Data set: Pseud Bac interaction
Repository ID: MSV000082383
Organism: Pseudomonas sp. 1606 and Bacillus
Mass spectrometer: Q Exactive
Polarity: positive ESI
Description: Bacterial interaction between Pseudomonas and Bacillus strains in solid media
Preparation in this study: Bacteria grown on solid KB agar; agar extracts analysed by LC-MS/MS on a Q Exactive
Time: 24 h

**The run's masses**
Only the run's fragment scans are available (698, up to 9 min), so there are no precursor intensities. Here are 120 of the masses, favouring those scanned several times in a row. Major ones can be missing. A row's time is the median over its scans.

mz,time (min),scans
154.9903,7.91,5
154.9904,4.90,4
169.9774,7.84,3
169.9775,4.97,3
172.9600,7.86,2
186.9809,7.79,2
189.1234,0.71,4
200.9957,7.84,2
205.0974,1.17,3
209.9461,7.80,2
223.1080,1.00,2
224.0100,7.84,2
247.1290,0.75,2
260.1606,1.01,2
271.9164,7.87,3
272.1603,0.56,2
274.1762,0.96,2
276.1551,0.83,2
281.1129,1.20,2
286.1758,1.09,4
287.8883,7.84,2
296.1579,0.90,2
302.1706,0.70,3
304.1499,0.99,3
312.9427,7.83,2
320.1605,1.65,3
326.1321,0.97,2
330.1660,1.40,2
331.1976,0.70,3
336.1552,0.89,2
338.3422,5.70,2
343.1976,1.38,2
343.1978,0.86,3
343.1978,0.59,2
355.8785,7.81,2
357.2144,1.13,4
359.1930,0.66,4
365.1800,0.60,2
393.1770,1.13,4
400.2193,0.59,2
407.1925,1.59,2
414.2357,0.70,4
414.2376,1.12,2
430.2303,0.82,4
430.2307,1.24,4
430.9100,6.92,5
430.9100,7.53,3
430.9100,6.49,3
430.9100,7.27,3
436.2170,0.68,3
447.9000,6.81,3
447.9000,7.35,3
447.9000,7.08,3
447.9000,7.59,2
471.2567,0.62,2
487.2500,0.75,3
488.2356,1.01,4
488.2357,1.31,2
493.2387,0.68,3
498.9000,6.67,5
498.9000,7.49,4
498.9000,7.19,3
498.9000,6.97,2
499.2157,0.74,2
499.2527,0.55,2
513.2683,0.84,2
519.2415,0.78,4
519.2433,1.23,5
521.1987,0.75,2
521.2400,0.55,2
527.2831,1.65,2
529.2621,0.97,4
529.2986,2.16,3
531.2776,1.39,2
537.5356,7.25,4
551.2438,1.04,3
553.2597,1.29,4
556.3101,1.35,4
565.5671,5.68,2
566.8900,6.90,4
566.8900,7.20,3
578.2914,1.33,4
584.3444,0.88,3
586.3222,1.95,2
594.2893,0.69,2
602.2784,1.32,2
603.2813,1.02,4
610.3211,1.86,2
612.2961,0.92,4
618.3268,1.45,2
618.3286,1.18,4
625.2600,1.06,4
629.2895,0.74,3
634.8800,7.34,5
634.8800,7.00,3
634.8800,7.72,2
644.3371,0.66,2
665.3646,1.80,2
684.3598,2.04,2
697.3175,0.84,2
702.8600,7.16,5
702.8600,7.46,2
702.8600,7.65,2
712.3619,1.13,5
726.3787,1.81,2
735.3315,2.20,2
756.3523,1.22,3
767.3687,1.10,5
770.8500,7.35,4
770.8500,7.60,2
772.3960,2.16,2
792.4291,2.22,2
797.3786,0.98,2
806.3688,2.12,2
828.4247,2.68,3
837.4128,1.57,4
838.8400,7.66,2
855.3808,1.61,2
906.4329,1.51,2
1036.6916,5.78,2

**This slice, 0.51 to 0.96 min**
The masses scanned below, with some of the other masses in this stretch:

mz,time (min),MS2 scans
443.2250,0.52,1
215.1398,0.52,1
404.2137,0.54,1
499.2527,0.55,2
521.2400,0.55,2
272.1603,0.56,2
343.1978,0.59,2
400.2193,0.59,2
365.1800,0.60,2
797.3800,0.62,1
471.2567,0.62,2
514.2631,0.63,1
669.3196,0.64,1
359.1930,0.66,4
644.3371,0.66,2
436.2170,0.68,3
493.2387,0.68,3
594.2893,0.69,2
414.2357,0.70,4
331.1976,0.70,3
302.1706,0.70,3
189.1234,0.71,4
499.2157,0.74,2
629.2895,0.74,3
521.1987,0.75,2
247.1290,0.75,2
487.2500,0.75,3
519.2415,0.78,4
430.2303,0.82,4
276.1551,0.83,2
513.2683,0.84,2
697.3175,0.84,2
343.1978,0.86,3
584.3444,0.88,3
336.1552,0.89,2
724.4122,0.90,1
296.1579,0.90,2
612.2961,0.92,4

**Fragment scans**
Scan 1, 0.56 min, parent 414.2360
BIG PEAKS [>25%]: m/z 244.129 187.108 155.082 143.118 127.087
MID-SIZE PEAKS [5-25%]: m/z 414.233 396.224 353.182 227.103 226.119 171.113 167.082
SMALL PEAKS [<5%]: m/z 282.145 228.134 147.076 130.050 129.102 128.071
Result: [M+H]+ of C18H31N5O6; probably CC(N)C(=O)NC(C(=O)NCC(=O)N1CCCC1C(=O)NC(C)C(=O)O)C(C)C or a near isomer. Confidence 0.73. Likely class: Polypeptides.
Fragment ions: 414.233: C18H32N5O6+ (precursor); 396.224: C18H30N5O5+ loss of H2O; 353.182: C16H25N4O5+ loss of C2H7NO; 244.129: C10H18N3O4+; 227.103: C10H15N2O4+; 226.119: C10H16N3O3+; 187.108: C8H15N2O3+; 171.113: C8H15N2O2+; 167.082: C8H11N2O2+; 155.082: C7H11N2O2+; 143.118: C7H15N2O+; 127.087: C6H11N2O+

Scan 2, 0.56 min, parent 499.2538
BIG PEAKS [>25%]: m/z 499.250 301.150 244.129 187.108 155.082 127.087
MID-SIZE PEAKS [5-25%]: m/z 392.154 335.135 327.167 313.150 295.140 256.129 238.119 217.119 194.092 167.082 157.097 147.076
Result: Best ion formula, uncertain: C21H35N6O8+. A better scan would help confirm this. Confidence 0.69.
Fragment ions: 499.250: C21H35N6O8+ (precursor); 335.135: C15H19N4O5+; 327.167: C14H23N4O5+; 313.150: C13H21N4O5+; 301.150: C12H21N4O5+; 256.129: C11H18N3O4+; 244.129: C10H18N3O4+; 238.119: C11H16N3O3+; 217.119: C9H17N2O4+; 194.092: C9H12N3O2+; 187.108: C8H15N2O3+; 167.082: C8H11N2O2+; 157.097: C7H13N2O2+; 155.082: C7H11N2O2+; 147.076: C5H11N2O3+; 127.087: C6H11N2O+

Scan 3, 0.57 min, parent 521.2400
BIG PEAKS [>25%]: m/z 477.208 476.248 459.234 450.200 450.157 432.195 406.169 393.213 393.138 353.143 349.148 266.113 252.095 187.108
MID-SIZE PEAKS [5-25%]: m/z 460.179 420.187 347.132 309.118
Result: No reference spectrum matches. Formula: undetermined.

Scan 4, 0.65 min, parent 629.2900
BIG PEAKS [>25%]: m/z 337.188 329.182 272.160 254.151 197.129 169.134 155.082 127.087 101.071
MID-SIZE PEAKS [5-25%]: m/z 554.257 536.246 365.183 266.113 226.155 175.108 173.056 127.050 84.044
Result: Likely formula C25H40N8O11 ([M+H]+, ion C25H41N8O11+). Confidence 0.82.
Ranked candidates for C25H40N8O11 [M+H]+: CC(C)C(NC(=O)C1CCCN1C(=O)CNC(=O)C(CCC(N)=O)NC(=O)C(CC(=O)O)NC(=O)CN)C(=O)NCC(=O)O (in silico) (17%); not listed (83%)
Fragment ions: 554.257: C23H36N7O9+ loss of C2H5NO2; 536.246: C23H34N7O8+ loss of C2H7NO3; 365.183: C17H25N4O5+; 272.160: C12H22N3O4+; 266.113: C12H16N3O4+; 254.151: C12H20N3O3+; 226.155: C11H20N3O2+; 197.129: C10H17N2O2+; 175.108: C7H15N2O3+; 173.056: C6H9N2O4+; 169.134: C9H17N2O+; 155.082: C7H11N2O2+; 127.087: C6H11N2O+; 127.050: C5H7N2O2+; 101.071: C4H9N2O+; 84.044: C4H6NO+

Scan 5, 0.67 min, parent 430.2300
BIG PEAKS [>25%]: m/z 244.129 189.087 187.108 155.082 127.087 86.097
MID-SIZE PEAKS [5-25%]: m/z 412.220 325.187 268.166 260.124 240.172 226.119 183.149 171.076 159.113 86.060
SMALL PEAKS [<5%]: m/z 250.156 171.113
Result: Likely formula C18H31N5O7 ([M+H]+, ion C18H32N5O7+). Confidence 0.76. Likely class: Polypeptides.
Ranked candidates for C18H31N5O7 [M+H]+: CC(C)CC(NC(=O)C1CCCN1C(=O)CN)C(=O)NCC(=O)NC(CO)C(=O)O (7%); CCC(C)C(NC(=O)C1CCCN1C(=O)CN)C(=O)NCC(=O)NC(CO)C(=O)O (4%); not listed (89%)
Fragment ions: 412.220: C18H30N5O6+ loss of H2O; 325.187: C15H25N4O4+; 268.166: C13H22N3O3+; 260.124: C10H18N3O5+; 250.156: C13H20N3O2+; 244.129: C10H18N3O4+; 240.172: C12H22N3O2+; 226.119: C10H16N3O3+; 189.087: C7H13N2O4+; 187.108: C8H15N2O3+; 183.149: C10H19N2O+; 171.113: C8H15N2O2+; 171.076: C7H11N2O3+; 159.113: C7H15N2O2+; 155.082: C7H11N2O2+; 127.087: C6H11N2O+; 86.097: C5H12N+; 86.060: C4H8NO+

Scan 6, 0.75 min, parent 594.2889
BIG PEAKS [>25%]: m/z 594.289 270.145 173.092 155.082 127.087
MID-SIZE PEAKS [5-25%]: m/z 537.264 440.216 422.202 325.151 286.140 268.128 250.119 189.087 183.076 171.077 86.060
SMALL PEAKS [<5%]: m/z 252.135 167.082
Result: [M+H]+ of C26H39N7O9; a weak lead is NCC(=O)N1CCCC1C(=O)N1CC(O)CC1C(=O)NCC(=O)N1CCCC1C(=O)N1CC(O)CC1C(=O)NCC=O or something close to it. Confidence 0.51.
Fragment ions: 594.289: C26H40N7O9+ (precursor); 422.202: C16H30N4O9+•; 286.140: C12H20N3O5+; 270.145: C12H20N3O4+; 252.135: C12H18N3O3+; 250.119: C12H16N3O3+; 189.087: C7H13N2O4+; 183.076: C8H11N2O3+; 173.092: C7H13N2O3+; 171.077: C7H11N2O3+; 167.082: C8H11N2O2+; 155.082: C7H11N2O2+; 127.087: C6H11N2O+; 86.060: C4H8NO+

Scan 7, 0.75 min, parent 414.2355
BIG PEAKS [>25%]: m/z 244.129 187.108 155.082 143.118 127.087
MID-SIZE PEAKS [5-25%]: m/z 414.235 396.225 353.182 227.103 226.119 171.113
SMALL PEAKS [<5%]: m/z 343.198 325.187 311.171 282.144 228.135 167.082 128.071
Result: [M+H]+ of C18H31N5O6; probably CC(N)C(=O)NC(C(=O)NCC(=O)N1CCCC1C(=O)NC(C)C(=O)O)C(C)C or a near isomer. Confidence 0.73. Likely class: Polypeptides.
Fragment ions: 414.235: C18H32N5O6+ (precursor); 396.225: C18H30N5O5+ loss of H2O; 353.182: C16H25N4O5+ loss of C2H7NO; 244.129: C10H18N3O4+; 227.103: C10H15N2O4+; 226.119: C10H16N3O3+; 187.108: C8H15N2O3+; 171.113: C8H15N2O2+; 167.082: C8H11N2O2+; 155.082: C7H11N2O2+; 143.118: C7H15N2O+; 127.087: C6H11N2O+

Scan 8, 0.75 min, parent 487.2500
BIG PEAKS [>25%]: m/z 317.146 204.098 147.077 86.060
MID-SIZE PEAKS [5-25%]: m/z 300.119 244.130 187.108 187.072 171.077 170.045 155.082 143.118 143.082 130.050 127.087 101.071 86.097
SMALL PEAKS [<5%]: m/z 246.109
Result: Best ion formula, uncertain: C20H35N6O8+. A better scan would help confirm this. Confidence 0.54.
Fragment ions: 317.146: C12H21N4O6+; 300.119: C12H18N3O6+; 246.109: C9H16N3O5+; 244.130: C10H18N3O4+; 204.098: C7H14N3O4+; 187.108: C8H15N2O3+; 187.072: C7H11N2O4+; 171.077: C7H11N2O3+; 170.045: C7H8NO4+; 155.082: C7H11N2O2+; 147.077: C5H11N2O3+; 143.118: C7H15N2O+; 143.082: C6H11N2O2+; 130.050: C5H8NO3+; 127.087: C6H11N2O+; 101.071: C4H9N2O+; 86.097: C5H12N+; 86.060: C4H8NO+

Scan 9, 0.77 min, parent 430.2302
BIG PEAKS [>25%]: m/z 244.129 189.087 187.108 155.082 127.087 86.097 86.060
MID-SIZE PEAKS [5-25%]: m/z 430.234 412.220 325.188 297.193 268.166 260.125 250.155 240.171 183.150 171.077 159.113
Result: Likely formula C18H31N5O7 ([M+H]+, ion C18H32N5O7+). Confidence 0.76. Likely class: Polypeptides.
Ranked candidates for C18H31N5O7 [M+H]+: CC(C)CC(NC(=O)C1CCCN1C(=O)CN)C(=O)NCC(=O)NC(CO)C(=O)O (7%); CCC(C)C(NC(=O)C1CCCN1C(=O)CN)C(=O)NCC(=O)NC(CO)C(=O)O (4%); not listed (89%)
Fragment ions: 430.234: C18H32N5O7+ (precursor); 412.220: C18H30N5O6+ loss of H2O; 325.188: C15H25N4O4+; 297.193: C14H25N4O3+; 268.166: C13H22N3O3+; 260.125: C10H18N3O5+; 250.155: C13H20N3O2+; 244.129: C10H18N3O4+; 240.171: C12H22N3O2+; 189.087: C7H13N2O4+; 187.108: C8H15N2O3+; 183.150: C10H19N2O+; 171.077: C7H11N2O3+; 159.113: C7H15N2O2+; 155.082: C7H11N2O2+; 127.087: C6H11N2O+; 86.097: C5H12N+; 86.060: C4H8NO+

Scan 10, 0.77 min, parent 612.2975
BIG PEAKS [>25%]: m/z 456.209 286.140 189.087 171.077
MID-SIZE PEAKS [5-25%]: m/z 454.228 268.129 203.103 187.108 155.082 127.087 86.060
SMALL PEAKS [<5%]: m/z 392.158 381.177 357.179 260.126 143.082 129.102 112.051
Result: Best ion formula, uncertain: C26H42N7O10+. A better scan would help confirm this. Confidence 0.73.
Fragment ions: 456.209: C19H30N5O8+; 286.140: C12H20N3O5+; 268.129: C12H18N3O4+; 203.103: C8H15N2O4+; 189.087: C7H13N2O4+; 187.108: C8H15N2O3+; 171.077: C7H11N2O3+; 155.082: C7H11N2O2+; 127.087: C6H11N2O+; 86.060: C4H8NO+

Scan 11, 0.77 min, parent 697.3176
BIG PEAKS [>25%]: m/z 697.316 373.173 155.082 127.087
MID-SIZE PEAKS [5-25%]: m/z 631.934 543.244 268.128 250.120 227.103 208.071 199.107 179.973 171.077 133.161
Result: Best ion formula, uncertain: C29H45N8O12+. Confidence 0.66.
Ranked candidates for C29H44N8O12 [M+H]+: CC(NC(=O)CNC(=O)C(CCC(=O)O)NC(=O)C1CCCN1C(=O)CNC(=O)C1CC(O)CN1C(=O)C1CCCN1C(=O)CN)C(=O)O (in silico) (10%); not listed (90%)
Fragment ions: 697.316: C29H45N8O12+ (precursor); 250.120: C12H16N3O3+; 227.103: C10H15N2O4+; 208.071: C9H10N3O3+; 199.107: C9H15N2O3+; 171.077: C7H11N2O3+; 155.082: C7H11N2O2+; 127.087: C6H11N2O+

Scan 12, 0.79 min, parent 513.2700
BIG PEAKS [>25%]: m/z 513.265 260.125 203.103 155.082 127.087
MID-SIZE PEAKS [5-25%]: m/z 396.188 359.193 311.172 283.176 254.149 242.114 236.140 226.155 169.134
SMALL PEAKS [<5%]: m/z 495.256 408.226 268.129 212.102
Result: [M+H]+ of C22H36N6O8; probably CC(C)C(NC(=O)C1CCCN1C(=O)CN)C(=O)NCC(=O)N1CCCC1C(=O)NC(CO)C(=O)O or a near isomer. Confidence 0.72. Likely class: Polypeptides.
Fragment ions: 513.265: C22H37N6O8+ (precursor); 396.188: C17H26N5O6+; 359.193: C15H27N4O6+; 260.125: C10H18N3O5+; 254.149: C12H20N3O3+; 242.114: C10H16N3O4+; 236.140: C12H18N3O2+; 226.155: C11H20N3O2+; 203.103: C8H15N2O4+; 169.134: C9H17N2O+; 155.082: C7H11N2O2+; 127.087: C6H11N2O+

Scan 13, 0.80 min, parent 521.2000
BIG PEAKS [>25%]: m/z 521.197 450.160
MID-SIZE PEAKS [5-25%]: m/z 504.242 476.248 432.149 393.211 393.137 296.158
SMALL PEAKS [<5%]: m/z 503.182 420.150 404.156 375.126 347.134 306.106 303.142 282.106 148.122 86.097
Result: Likely formula C20H30N6O9 ([M+Na]+, ion C20H30N6NaO9+). Confidence 0.86.
Fragment ions: 521.197: C20H30N6NaO9+ (precursor); 450.160: C17H25N5NaO8+ loss of C3H5NO; 432.149: C17H23N5NaO7+ loss of C3H7NO2; 420.150: C16H23N5NaO7+; 393.137: C12H21N6O9+; 375.126: C12H19N6O8+; 86.097: C5H12N+

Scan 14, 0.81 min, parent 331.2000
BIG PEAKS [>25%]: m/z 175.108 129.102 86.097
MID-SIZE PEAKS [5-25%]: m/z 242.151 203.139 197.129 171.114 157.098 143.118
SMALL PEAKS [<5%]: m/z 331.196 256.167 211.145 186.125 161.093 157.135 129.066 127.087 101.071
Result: Best ion formula, uncertain: C14H27N4O5+. Confidence 0.75.
Fragment ions: 331.196: C14H27N4O5+ (precursor); 242.151: C11H20N3O3+ loss of C3H7NO2; 203.139: C9H19N2O3+; 197.129: C10H17N2O2+; 175.108: C7H15N2O3+; 171.114: C8H15N2O2+; 157.098: C7H13N2O2+; 143.118: C7H15N2O+; 129.102: C6H13N2O+; 86.097: C5H12N+

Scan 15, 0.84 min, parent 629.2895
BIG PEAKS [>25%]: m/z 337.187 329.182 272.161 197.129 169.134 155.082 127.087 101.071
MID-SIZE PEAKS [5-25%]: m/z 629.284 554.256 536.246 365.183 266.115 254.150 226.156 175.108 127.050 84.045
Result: Likely formula C25H40N8O11 ([M+H]+, ion C25H41N8O11+). Confidence 0.82.
Ranked candidates for C25H40N8O11 [M+H]+: CC(C)C(NC(=O)C1CCCN1C(=O)CNC(=O)C(CCC(N)=O)NC(=O)C(CC(=O)O)NC(=O)CN)C(=O)NCC(=O)O (in silico) (17%); not listed (83%)
Fragment ions: 629.284: C25H41N8O11+ (precursor); 554.256: C23H36N7O9+ loss of C2H5NO2; 536.246: C23H34N7O8+ loss of C2H7NO3; 365.183: C17H25N4O5+; 272.161: C12H22N3O4+; 254.150: C12H20N3O3+; 226.156: C11H20N3O2+; 197.129: C10H17N2O2+; 175.108: C7H15N2O3+; 169.134: C9H17N2O+; 155.082: C7H11N2O2+; 127.087: C6H11N2O+; 127.050: C5H7N2O2+; 101.071: C4H9N2O+; 84.045: C4H6NO+

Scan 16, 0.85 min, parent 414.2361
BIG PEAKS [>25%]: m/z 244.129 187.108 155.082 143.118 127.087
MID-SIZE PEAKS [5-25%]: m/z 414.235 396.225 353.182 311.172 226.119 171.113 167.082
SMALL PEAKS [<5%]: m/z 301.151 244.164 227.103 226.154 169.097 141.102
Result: [M+H]+ of C18H31N5O6; probably CC(N)C(=O)NC(C(=O)NCC(=O)N1CCCC1C(=O)NC(C)C(=O)O)C(C)C or a near isomer. Confidence 0.73. Likely class: Polypeptides.
Fragment ions: 414.235: C18H32N5O6+ (precursor); 396.225: C18H30N5O5+ loss of H2O; 353.182: C16H25N4O5+ loss of C2H7NO; 311.172: C14H23N4O4+; 301.151: C12H21N4O5+; 244.129: C10H18N3O4+; 227.103: C10H15N2O4+; 226.119: C10H16N3O3+; 187.108: C8H15N2O3+; 171.113: C8H15N2O2+; 167.082: C8H11N2O2+; 155.082: C7H11N2O2+; 143.118: C7H15N2O+; 127.087: C6H11N2O+

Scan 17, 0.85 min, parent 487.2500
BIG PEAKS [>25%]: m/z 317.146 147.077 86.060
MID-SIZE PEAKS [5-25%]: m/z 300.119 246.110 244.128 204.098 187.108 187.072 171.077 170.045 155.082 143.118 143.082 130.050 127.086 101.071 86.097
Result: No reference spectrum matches. Formula: undetermined. By mass alone: 171.077 C7H11N2O3+, 170.045 C7H8NO4+, 155.082 C7H11N2O2+, 147.077 C5H11N2O3+, 143.118 C7H15N2O+, 143.082 C6H11N2O2+, 130.050 C5H8NO3+, 127.086 C6H11N2O+, 101.071 C4H9N2O+, 86.097 C5H12N+, 86.060 C4H8NO+.

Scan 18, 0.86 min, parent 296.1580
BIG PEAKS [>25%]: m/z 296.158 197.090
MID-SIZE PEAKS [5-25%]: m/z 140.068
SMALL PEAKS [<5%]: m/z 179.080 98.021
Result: Likely formula C12H23N3O4 ([M+Na]+, ion C12H23N3NaO4+). Confidence 0.72.
Ranked candidates for C12H23N3O4 [M+Na]+: Gly-Val-Val, CC(C)C(NC(=O)C(NC(=O)CN)C(C)C)C(=O)O (49%); not listed (51%)
Fragment ions: 296.158: C12H23N3NaO4+ (precursor); 197.090: C7H14N2NaO3+ loss of C5H9NO; 140.068: C5H11NNaO2+; 98.021: C2H5NNaO2+

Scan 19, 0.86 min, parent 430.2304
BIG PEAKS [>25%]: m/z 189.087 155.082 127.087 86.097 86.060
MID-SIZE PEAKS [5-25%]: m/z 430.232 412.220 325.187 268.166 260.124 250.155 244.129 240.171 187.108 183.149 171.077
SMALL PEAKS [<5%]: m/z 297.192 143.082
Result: Likely formula C18H31N5O7 ([M+H]+, ion C18H32N5O7+). Confidence 0.76. Likely class: Polypeptides.
Ranked candidates for C18H31N5O7 [M+H]+: CC(C)CC(NC(=O)C1CCCN1C(=O)CN)C(=O)NCC(=O)NC(CO)C(=O)O (7%); CCC(C)C(NC(=O)C1CCCN1C(=O)CN)C(=O)NCC(=O)NC(CO)C(=O)O (4%); not listed (89%)
Fragment ions: 430.232: C18H32N5O7+ (precursor); 412.220: C18H30N5O6+ loss of H2O; 325.187: C15H25N4O4+; 297.192: C14H25N4O3+; 268.166: C13H22N3O3+; 260.124: C10H18N3O5+; 250.155: C13H20N3O2+; 244.129: C10H18N3O4+; 240.171: C12H22N3O2+; 189.087: C7H13N2O4+; 187.108: C8H15N2O3+; 183.149: C10H19N2O+; 171.077: C7H11N2O3+; 155.082: C7H11N2O2+; 127.087: C6H11N2O+; 86.097: C5H12N+; 86.060: C4H8NO+

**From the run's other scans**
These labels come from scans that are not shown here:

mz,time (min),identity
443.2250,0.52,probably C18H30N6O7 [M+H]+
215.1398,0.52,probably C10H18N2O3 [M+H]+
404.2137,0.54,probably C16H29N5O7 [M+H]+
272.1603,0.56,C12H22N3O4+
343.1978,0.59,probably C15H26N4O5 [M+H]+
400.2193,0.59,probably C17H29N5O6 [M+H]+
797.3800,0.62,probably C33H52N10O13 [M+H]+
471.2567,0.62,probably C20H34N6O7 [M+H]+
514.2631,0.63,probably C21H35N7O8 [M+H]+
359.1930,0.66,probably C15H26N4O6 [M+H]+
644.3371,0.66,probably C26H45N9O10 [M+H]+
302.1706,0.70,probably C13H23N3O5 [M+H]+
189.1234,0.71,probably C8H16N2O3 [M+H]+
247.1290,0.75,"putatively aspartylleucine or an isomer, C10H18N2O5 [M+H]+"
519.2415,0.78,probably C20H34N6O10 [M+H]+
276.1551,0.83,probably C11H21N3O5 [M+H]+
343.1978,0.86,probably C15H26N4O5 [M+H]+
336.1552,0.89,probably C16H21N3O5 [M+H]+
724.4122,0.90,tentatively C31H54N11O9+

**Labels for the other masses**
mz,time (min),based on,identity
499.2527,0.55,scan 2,tentatively C21H35N6O8+
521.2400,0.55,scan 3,unlabelled
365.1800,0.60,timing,probably [M+Na]+ of the molecule that gives 343.1978 (C15H26N4O5)
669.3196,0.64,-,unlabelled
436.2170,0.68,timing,probably [M+Na]+ of the molecule that gives 414.2357 (C18H31N5O6)
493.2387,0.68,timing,probably [M+Na]+ of the molecule that gives 471.2567 (C20H34N6O7)
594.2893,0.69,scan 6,"tentatively NCC(=O)N1CCCC1C(=O)N1CC(O)CC1C(=O)NCC(=O)N1CCCC1C(=O)N1CC(O)CC1C(=O)NCC=O or an isomer, C26H39N7O9 [M+H]+"
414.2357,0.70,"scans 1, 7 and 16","likely CC(N)C(=O)NC(C(=O)NCC(=O)N1CCCC1C(=O)NC(C)C(=O)O)C(C)C or an isomer, C18H31N5O6 [M+H]+"
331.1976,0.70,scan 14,tentatively C14H27N4O5+
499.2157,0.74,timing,probably [M+H]+ of the molecule that gives 521.1987 (C20H30N6O9)
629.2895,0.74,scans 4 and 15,probably C25H40N8O11 [M+H]+
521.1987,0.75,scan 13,probably C20H30N6O9 [M+Na]+
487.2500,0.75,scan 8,tentatively C20H35N6O8+
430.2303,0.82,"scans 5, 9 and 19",probably C18H31N5O7 [M+H]+
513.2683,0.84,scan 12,"likely CC(C)C(NC(=O)C1CCCN1C(=O)CN)C(=O)NCC(=O)N1CCCC1C(=O)NC(CO)C(=O)O or an isomer, C22H36N6O8 [M+H]+"
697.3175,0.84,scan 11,tentatively C29H45N8O12+
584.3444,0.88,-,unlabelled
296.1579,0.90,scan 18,probably C12H23N3O4 [M+Na]+
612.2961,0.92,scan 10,tentatively C26H42N7O10+

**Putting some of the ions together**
- At 0.59 min, 2 masses probably come from one molecule, C15H26N4O5: 343.1978 [M+H]+ and 365.1800 [M+Na]+.
- At 0.62 min, 2 masses probably come from one molecule, C20H34N6O7: 471.2567 [M+H]+ and 493.2387 [M+Na]+.
- At 0.70 min, 2 masses probably come from one molecule, likely CC(N)C(=O)NC(C(=O)NCC(=O)N1CCCC1C(=O)NC(C)C(=O)O)C(C)C or an isomer (C18H31N5O6): 414.2357 [M+H]+ and 436.2170 [M+Na]+.
- At 0.75 min, 2 masses probably come from one molecule, C20H30N6O9: 521.1987 [M+Na]+ and 499.2157 [M+H]+.